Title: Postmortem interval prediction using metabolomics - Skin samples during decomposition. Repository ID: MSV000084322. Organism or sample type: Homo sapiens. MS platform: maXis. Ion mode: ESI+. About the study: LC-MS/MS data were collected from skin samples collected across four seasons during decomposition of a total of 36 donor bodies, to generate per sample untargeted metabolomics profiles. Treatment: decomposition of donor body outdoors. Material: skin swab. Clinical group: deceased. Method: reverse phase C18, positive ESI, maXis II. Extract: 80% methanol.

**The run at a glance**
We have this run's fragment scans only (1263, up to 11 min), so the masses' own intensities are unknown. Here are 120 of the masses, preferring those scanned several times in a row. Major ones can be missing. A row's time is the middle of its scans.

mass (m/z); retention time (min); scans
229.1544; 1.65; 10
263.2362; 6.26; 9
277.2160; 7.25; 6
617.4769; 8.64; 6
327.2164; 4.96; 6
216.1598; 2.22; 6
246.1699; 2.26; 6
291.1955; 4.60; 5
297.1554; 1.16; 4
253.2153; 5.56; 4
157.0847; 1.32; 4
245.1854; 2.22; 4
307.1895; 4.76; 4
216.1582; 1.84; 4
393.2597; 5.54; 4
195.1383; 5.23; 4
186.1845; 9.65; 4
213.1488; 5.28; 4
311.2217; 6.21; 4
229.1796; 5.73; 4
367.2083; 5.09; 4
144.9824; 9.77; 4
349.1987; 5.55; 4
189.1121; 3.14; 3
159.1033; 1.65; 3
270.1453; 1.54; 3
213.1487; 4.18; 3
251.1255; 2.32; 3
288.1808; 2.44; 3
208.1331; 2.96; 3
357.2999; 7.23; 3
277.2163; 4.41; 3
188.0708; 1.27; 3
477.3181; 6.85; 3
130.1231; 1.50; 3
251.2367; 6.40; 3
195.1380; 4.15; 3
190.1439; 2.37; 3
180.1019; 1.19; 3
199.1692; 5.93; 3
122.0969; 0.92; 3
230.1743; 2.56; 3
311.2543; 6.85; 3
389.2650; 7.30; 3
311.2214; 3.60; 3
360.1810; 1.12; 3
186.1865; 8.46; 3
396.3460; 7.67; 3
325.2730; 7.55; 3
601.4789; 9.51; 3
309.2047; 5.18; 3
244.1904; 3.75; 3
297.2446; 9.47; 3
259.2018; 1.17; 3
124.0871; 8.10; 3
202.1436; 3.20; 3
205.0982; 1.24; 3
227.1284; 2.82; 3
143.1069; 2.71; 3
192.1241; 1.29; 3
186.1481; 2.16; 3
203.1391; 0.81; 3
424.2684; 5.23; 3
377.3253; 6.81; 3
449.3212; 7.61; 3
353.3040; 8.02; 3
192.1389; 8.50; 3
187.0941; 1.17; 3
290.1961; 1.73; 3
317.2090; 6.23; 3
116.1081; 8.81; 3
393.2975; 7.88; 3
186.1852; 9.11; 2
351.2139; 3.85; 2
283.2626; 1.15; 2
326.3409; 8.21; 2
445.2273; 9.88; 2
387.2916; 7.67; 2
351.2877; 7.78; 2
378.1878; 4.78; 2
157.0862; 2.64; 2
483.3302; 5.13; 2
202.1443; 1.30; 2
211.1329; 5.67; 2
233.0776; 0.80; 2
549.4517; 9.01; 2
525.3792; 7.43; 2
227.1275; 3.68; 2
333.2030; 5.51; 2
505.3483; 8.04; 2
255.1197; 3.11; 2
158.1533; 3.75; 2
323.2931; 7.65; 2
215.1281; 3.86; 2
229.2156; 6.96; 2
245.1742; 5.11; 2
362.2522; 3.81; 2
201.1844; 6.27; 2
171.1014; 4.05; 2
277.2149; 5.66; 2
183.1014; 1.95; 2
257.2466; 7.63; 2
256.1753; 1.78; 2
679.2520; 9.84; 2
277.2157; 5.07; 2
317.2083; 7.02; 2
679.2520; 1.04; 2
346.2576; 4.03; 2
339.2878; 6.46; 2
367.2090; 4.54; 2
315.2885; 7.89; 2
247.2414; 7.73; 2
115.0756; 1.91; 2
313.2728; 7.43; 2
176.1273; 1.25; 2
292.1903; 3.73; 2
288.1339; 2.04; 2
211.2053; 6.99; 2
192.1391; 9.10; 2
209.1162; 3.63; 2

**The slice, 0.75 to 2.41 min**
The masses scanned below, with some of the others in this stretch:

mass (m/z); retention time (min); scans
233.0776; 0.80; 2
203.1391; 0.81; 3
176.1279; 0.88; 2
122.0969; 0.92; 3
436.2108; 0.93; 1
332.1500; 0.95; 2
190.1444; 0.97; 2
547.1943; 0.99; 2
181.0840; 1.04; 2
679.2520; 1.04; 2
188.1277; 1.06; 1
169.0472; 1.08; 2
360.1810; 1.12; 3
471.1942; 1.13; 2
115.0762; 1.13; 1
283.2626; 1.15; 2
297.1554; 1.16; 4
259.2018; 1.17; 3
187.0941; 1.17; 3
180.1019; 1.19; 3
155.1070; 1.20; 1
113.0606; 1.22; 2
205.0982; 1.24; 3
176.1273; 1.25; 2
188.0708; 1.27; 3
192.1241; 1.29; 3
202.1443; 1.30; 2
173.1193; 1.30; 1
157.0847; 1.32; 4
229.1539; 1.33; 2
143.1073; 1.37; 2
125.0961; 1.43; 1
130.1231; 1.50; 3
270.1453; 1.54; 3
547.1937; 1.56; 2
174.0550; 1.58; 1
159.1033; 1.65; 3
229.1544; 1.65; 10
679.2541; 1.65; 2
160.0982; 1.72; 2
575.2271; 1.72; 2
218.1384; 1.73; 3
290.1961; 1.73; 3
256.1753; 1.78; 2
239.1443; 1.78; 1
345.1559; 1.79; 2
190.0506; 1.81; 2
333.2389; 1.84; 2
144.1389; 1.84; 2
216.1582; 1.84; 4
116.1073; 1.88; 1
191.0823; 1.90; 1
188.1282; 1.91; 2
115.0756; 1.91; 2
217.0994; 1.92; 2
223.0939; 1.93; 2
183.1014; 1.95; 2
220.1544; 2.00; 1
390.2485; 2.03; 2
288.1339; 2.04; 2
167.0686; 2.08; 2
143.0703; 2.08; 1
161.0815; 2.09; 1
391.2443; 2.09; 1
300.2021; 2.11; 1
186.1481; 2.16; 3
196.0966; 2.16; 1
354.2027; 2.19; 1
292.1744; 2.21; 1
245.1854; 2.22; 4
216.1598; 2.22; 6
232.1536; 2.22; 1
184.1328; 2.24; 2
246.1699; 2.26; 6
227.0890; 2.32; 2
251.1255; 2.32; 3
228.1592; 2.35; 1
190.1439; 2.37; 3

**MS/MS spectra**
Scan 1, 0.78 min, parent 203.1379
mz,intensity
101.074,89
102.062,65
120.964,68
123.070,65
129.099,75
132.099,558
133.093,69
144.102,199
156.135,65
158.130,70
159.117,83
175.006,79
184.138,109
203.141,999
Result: Tentative composition C9H19N2O3+. A better scan would help confirm this.

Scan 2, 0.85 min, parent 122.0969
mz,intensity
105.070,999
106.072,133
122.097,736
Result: Composition C8H12N+; not identified further.
Peaks:
105.070: C8H9+ (NH3 lost)
122.097: C8H12N+ (precursor)

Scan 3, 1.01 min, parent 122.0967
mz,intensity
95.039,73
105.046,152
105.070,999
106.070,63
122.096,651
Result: Composition C8H12N+; not identified further. Class: Benzene and substituted derivatives.
Peaks:
105.070: C8H9+ (NH3 lost)
122.096: C8H12N+ (precursor)

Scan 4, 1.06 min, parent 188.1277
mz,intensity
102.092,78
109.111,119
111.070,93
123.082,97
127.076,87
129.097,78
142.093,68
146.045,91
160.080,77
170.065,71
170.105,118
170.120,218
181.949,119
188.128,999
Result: Tentative composition C9H18NO3+.

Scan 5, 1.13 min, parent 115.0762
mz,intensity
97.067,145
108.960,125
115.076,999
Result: Tentative composition C6H11O2+. Possibly formed in the source.

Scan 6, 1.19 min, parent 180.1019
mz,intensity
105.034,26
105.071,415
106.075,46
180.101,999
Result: Composition C10H14NO2+; not identified further.
Peaks:
105.034: C7H5O+ (C3H9NO lost)
105.071: C8H9+ (C2H5NO2 lost)
180.101: C10H14NO2+ (precursor)

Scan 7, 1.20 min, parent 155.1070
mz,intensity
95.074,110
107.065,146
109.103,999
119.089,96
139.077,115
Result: C9H15O2+; most likely C9H14O2 as [M+H]+. No structure assigned.
Possible structures for C9H14O2 [M+H]+ (probability):
7-oxabicyclo[4.3.1]decan-8-one, O=C1CC2CCCCC(C2)O1, p=7%
3,4-dimethyl-3-prop-2-enyloxolan-2-one, C=CCC1(C)C(=O)OCC1C, p=4%
8-methyl-3-oxabicyclo[3.3.1]nonan-2-one, CC1CCC2COC(=O)C1C2, p=3%
something else, p=86%
Peaks:
109.103: C8H13+ (CH2O2 lost)
139.077: C8H11O2+ (CH4 lost)

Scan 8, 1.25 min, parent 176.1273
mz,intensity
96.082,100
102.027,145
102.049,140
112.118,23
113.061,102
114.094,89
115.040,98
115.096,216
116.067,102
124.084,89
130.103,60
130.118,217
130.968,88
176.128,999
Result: Low-mass fragments fit 115.096 C4H11N4+. No confident formula. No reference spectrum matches.

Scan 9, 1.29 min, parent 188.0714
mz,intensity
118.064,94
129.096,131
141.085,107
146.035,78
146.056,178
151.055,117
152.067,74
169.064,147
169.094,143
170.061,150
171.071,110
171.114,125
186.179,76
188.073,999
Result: Tentative composition C11H10NO2+. A better scan would help confirm this.

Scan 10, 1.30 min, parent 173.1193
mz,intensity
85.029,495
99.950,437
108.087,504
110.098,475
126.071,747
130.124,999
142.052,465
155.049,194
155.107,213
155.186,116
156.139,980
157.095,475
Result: Low-mass fragments fit 110.098 C7H12N+, 85.029 C4H5O2+. No confident formula. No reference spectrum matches.

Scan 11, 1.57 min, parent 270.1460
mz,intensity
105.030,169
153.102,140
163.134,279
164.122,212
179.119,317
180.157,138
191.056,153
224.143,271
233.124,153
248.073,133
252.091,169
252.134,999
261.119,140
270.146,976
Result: Losses from the precursor: CH2O2 to 224.143. Formula candidates: C12H20N3O4+, score 0.48. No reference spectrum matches.

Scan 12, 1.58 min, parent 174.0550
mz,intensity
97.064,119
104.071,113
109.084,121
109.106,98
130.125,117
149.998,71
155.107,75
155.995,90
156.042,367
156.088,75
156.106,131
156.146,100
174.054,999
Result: Tentative composition C10H8NO2+. A better scan would help confirm this.

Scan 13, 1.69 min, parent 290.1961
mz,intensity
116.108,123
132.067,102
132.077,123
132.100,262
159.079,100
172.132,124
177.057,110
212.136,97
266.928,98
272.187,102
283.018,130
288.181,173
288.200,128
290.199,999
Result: Losses from the precursor: H2O to 272.187. No confident formula. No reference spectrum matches.

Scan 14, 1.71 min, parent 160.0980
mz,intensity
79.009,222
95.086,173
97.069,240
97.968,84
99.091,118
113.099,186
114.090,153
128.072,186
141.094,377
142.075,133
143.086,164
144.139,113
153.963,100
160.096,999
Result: Tentative composition C7H14NO3+. A better scan would help confirm this.

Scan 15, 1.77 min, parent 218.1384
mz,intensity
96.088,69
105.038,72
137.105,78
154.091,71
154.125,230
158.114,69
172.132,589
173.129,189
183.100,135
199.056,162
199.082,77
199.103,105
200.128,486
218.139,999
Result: Composition C10H20NO4+; not identified further.
Peaks:
154.125: C9H16NO+ (CH2O2 + H2O lost)
172.132: C9H18NO2+ (CH2O2 lost)
183.100: C10H15O3+ (H2O + NH3 lost)
200.128: C10H18NO3+ (H2O lost)
218.139: C10H20NO4+ (precursor)

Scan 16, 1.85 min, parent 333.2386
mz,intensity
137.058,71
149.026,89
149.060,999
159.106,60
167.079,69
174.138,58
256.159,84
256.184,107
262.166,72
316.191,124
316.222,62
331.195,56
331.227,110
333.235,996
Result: Formula candidates: C16H33N2O5+, score 0.34. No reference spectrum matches.

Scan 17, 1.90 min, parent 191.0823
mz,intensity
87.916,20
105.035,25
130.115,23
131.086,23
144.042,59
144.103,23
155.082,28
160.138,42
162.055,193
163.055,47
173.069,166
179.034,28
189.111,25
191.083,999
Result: Tentative composition C10H11N2O2+. A better scan would help confirm this.

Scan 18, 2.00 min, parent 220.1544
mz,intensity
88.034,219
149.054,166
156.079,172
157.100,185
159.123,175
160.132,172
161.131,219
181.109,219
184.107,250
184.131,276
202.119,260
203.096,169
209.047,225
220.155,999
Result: Tentative composition C10H22NO4+. Another ion of the same compound would help confirm this.

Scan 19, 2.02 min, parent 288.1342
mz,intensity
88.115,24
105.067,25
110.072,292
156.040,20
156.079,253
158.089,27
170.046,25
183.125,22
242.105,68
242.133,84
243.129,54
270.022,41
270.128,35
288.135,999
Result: Composition C15H18N3O3+; not identified further.
Peaks:
105.067: C3H9N2O2+
110.072: C5H8N3+
156.040: C5H6N3O3+
156.079: C11H10N+
288.135: C15H18N3O3+ (precursor)

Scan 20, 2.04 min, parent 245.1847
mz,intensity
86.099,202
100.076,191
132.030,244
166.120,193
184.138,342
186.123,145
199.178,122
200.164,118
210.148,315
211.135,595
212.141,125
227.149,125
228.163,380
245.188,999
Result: Tentative composition C12H25N2O3+. A better scan would help confirm this. Some main peaks are unassigned, so the spectrum may be mixed.

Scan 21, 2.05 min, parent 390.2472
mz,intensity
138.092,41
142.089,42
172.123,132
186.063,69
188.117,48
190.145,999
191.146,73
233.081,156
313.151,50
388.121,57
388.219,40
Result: Tentative composition C19H36NO7+.
Peaks:
138.092: C8H12NO+
186.063: C4H12NO7+
190.145: C9H20NO3+

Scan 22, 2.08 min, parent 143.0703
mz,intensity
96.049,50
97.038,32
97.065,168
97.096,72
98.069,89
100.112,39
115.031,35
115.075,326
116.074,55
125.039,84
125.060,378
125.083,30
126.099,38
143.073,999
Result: Losses from the precursor: H2O to 125.060, CO to 115.075, CH2O2 to 97.065. No confident formula. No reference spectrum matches.

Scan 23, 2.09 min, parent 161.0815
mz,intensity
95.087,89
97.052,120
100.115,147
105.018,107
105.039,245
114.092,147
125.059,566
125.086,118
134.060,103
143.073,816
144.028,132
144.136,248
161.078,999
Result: Low-mass fragments fit 105.018 C3H5O4+, 95.087 C7H11+. No confident formula. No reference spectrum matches.

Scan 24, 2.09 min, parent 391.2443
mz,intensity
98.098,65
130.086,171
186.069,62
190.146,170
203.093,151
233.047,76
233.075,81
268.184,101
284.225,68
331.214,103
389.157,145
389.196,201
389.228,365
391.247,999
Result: No confident formula. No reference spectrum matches.

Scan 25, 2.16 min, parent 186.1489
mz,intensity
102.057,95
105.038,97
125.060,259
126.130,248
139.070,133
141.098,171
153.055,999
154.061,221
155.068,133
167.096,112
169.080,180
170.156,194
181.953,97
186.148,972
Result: Tentative composition C10H20NO2+.

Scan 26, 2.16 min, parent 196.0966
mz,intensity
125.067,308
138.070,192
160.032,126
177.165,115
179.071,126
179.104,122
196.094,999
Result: Tentative composition C10H14NO3+. Another ion of the same compound would help confirm this.

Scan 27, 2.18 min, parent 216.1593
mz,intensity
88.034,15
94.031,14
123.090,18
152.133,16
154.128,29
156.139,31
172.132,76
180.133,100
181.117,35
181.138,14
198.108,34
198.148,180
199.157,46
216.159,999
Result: Composition C11H22NO3+; not identified further.
Peaks:
156.139: C9H18NO+ (C2H4O2 lost)
172.132: C9H18NO2+ (C2H4O lost)
198.148: C11H20NO2+ (H2O lost)
216.159: C11H22NO3+ (precursor)

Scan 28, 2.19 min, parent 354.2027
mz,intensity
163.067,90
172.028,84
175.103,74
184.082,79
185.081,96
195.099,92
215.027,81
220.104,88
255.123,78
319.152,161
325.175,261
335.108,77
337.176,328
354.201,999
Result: Losses from the precursor: NH3 to 337.176. Formula candidates: C17H28N3O5+, score 0.32. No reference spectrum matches.

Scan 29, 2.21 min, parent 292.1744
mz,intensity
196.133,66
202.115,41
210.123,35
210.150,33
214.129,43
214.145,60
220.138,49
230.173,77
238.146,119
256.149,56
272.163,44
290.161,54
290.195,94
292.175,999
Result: Losses from the precursor: 3 H2O to 238.146, C6H6 to 214.129. No confident formula. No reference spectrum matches.

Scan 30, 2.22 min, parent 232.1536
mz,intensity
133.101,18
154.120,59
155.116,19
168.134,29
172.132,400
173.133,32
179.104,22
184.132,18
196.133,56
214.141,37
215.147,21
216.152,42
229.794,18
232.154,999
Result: Tentative composition C11H22NO4+.
Peaks:
133.101: C10H13+
172.132: C9H18NO2+ (C2H4O2 lost)
184.132: C10H18NO2+ (CH4O2 lost)
196.133: C11H18NO2+ (2 H2O lost)
232.154: C11H22NO4+ (precursor)

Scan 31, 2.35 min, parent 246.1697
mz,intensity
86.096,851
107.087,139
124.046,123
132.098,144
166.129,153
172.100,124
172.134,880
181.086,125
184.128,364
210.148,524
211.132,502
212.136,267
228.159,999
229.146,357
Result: Composition C12H24NO4+; not identified further.
Peaks:
86.096: C5H12N+
107.087: C8H11+
172.134: C9H18NO2+ (C3H6O2 lost)
210.148: C12H20NO2+ (2 H2O lost)
211.132: C12H19O3+ (H2O + NH3 lost)
228.159: C12H22NO3+ (H2O lost)
229.146: C12H21O4+ (NH3 lost)

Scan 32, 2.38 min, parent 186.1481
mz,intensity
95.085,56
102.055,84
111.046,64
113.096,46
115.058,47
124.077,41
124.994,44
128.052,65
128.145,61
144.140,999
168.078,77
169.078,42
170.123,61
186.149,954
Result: C10H20NO2+; most likely C10H19NO2 as [M+H]+. No structure assigned.
Peaks:
95.085: C7H11+ (C3H9NO2 lost)
102.055: C4H8NO2+ (C6H12 lost)
113.096: C7H13O+ (C3H7NO lost)
124.077: C7H10NO+
128.145: C8H18N+ (C2H2O2 lost)
144.140: C8H18NO+ (C2H2O lost)
186.149: C10H20NO2+ (precursor)

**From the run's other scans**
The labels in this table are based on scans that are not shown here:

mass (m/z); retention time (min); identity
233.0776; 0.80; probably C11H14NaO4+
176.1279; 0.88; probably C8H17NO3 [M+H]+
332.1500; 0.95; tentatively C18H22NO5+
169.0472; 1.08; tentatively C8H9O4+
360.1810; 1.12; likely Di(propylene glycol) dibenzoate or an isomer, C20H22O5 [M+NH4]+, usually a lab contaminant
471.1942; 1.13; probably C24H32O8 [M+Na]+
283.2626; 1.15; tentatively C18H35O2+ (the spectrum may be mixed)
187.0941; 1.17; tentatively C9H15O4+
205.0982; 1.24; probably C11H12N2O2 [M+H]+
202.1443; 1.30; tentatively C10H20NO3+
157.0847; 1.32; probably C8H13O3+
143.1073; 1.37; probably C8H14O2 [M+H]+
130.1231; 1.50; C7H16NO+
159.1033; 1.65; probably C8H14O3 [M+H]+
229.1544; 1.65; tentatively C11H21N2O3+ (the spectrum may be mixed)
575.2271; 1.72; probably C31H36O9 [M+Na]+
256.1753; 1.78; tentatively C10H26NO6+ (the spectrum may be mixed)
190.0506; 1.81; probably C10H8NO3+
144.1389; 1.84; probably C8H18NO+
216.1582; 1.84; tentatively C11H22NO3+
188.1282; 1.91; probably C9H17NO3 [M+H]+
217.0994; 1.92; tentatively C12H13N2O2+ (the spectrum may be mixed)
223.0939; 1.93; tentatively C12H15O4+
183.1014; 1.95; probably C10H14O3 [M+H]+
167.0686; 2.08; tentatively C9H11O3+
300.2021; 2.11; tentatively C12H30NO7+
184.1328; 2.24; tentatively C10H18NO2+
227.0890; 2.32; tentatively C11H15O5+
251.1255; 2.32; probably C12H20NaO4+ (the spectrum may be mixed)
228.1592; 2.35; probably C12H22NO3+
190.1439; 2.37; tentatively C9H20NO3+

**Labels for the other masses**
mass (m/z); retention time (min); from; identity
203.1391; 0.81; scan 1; tentatively C9H19N2O3+
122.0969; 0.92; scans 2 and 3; C8H12N+
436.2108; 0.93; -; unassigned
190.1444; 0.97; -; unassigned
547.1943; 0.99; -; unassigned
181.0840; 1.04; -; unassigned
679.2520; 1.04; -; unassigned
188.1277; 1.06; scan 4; tentatively C9H18NO3+
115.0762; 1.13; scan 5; tentatively C6H11O2+
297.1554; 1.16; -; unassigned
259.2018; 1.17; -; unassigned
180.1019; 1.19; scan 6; C10H14NO2+
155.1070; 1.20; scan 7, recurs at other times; probably C9H14O2 [M+H]+ (perhaps background, or a peak's tail)
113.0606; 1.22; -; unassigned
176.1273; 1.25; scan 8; unassigned
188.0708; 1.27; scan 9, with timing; probably [M+H-NH3]+ of the molecule that gives 205.0982 (C11H12N2O2)
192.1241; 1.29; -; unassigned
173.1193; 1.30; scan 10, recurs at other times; unassigned (perhaps background, or a peak's tail)
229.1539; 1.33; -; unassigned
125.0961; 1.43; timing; probably [M+H-H2O]+ of the molecule that gives 143.1073 (C8H14O2)
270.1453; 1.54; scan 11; unassigned
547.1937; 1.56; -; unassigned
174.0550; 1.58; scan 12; tentatively C10H8NO2+
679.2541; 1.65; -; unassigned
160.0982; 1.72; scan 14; tentatively C7H14NO3+
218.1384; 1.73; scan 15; C10H20NO4+
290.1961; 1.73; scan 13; unassigned
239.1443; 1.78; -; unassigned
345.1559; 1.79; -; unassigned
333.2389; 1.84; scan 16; unassigned
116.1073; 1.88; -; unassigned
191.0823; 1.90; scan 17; tentatively C10H11N2O2+
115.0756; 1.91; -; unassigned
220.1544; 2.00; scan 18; tentatively C10H22NO4+
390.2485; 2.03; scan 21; tentatively C19H36NO7+
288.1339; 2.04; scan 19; C15H18N3O3+
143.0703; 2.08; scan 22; unassigned
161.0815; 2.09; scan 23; unassigned
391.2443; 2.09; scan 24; unassigned
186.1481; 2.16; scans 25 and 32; probably C10H19NO2 [M+H]+
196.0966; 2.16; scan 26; tentatively C10H14NO3+
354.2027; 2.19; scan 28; unassigned
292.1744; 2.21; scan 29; unassigned
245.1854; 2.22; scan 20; tentatively C12H25N2O3+ (the spectrum may be mixed)
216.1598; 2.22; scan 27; C11H22NO3+
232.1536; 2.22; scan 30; tentatively C11H22NO4+
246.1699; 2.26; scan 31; C12H24NO4+

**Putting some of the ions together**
- At 1.24 min, 2 masses probably come from one molecule, C11H12N2O2: 205.0982 [M+H]+ and 188.0708 [M+H-NH3]+.
- At 1.37 min, 2 masses probably come from one molecule, C8H14O2: 143.1073 [M+H]+ and 125.0961 [M+H-H2O]+.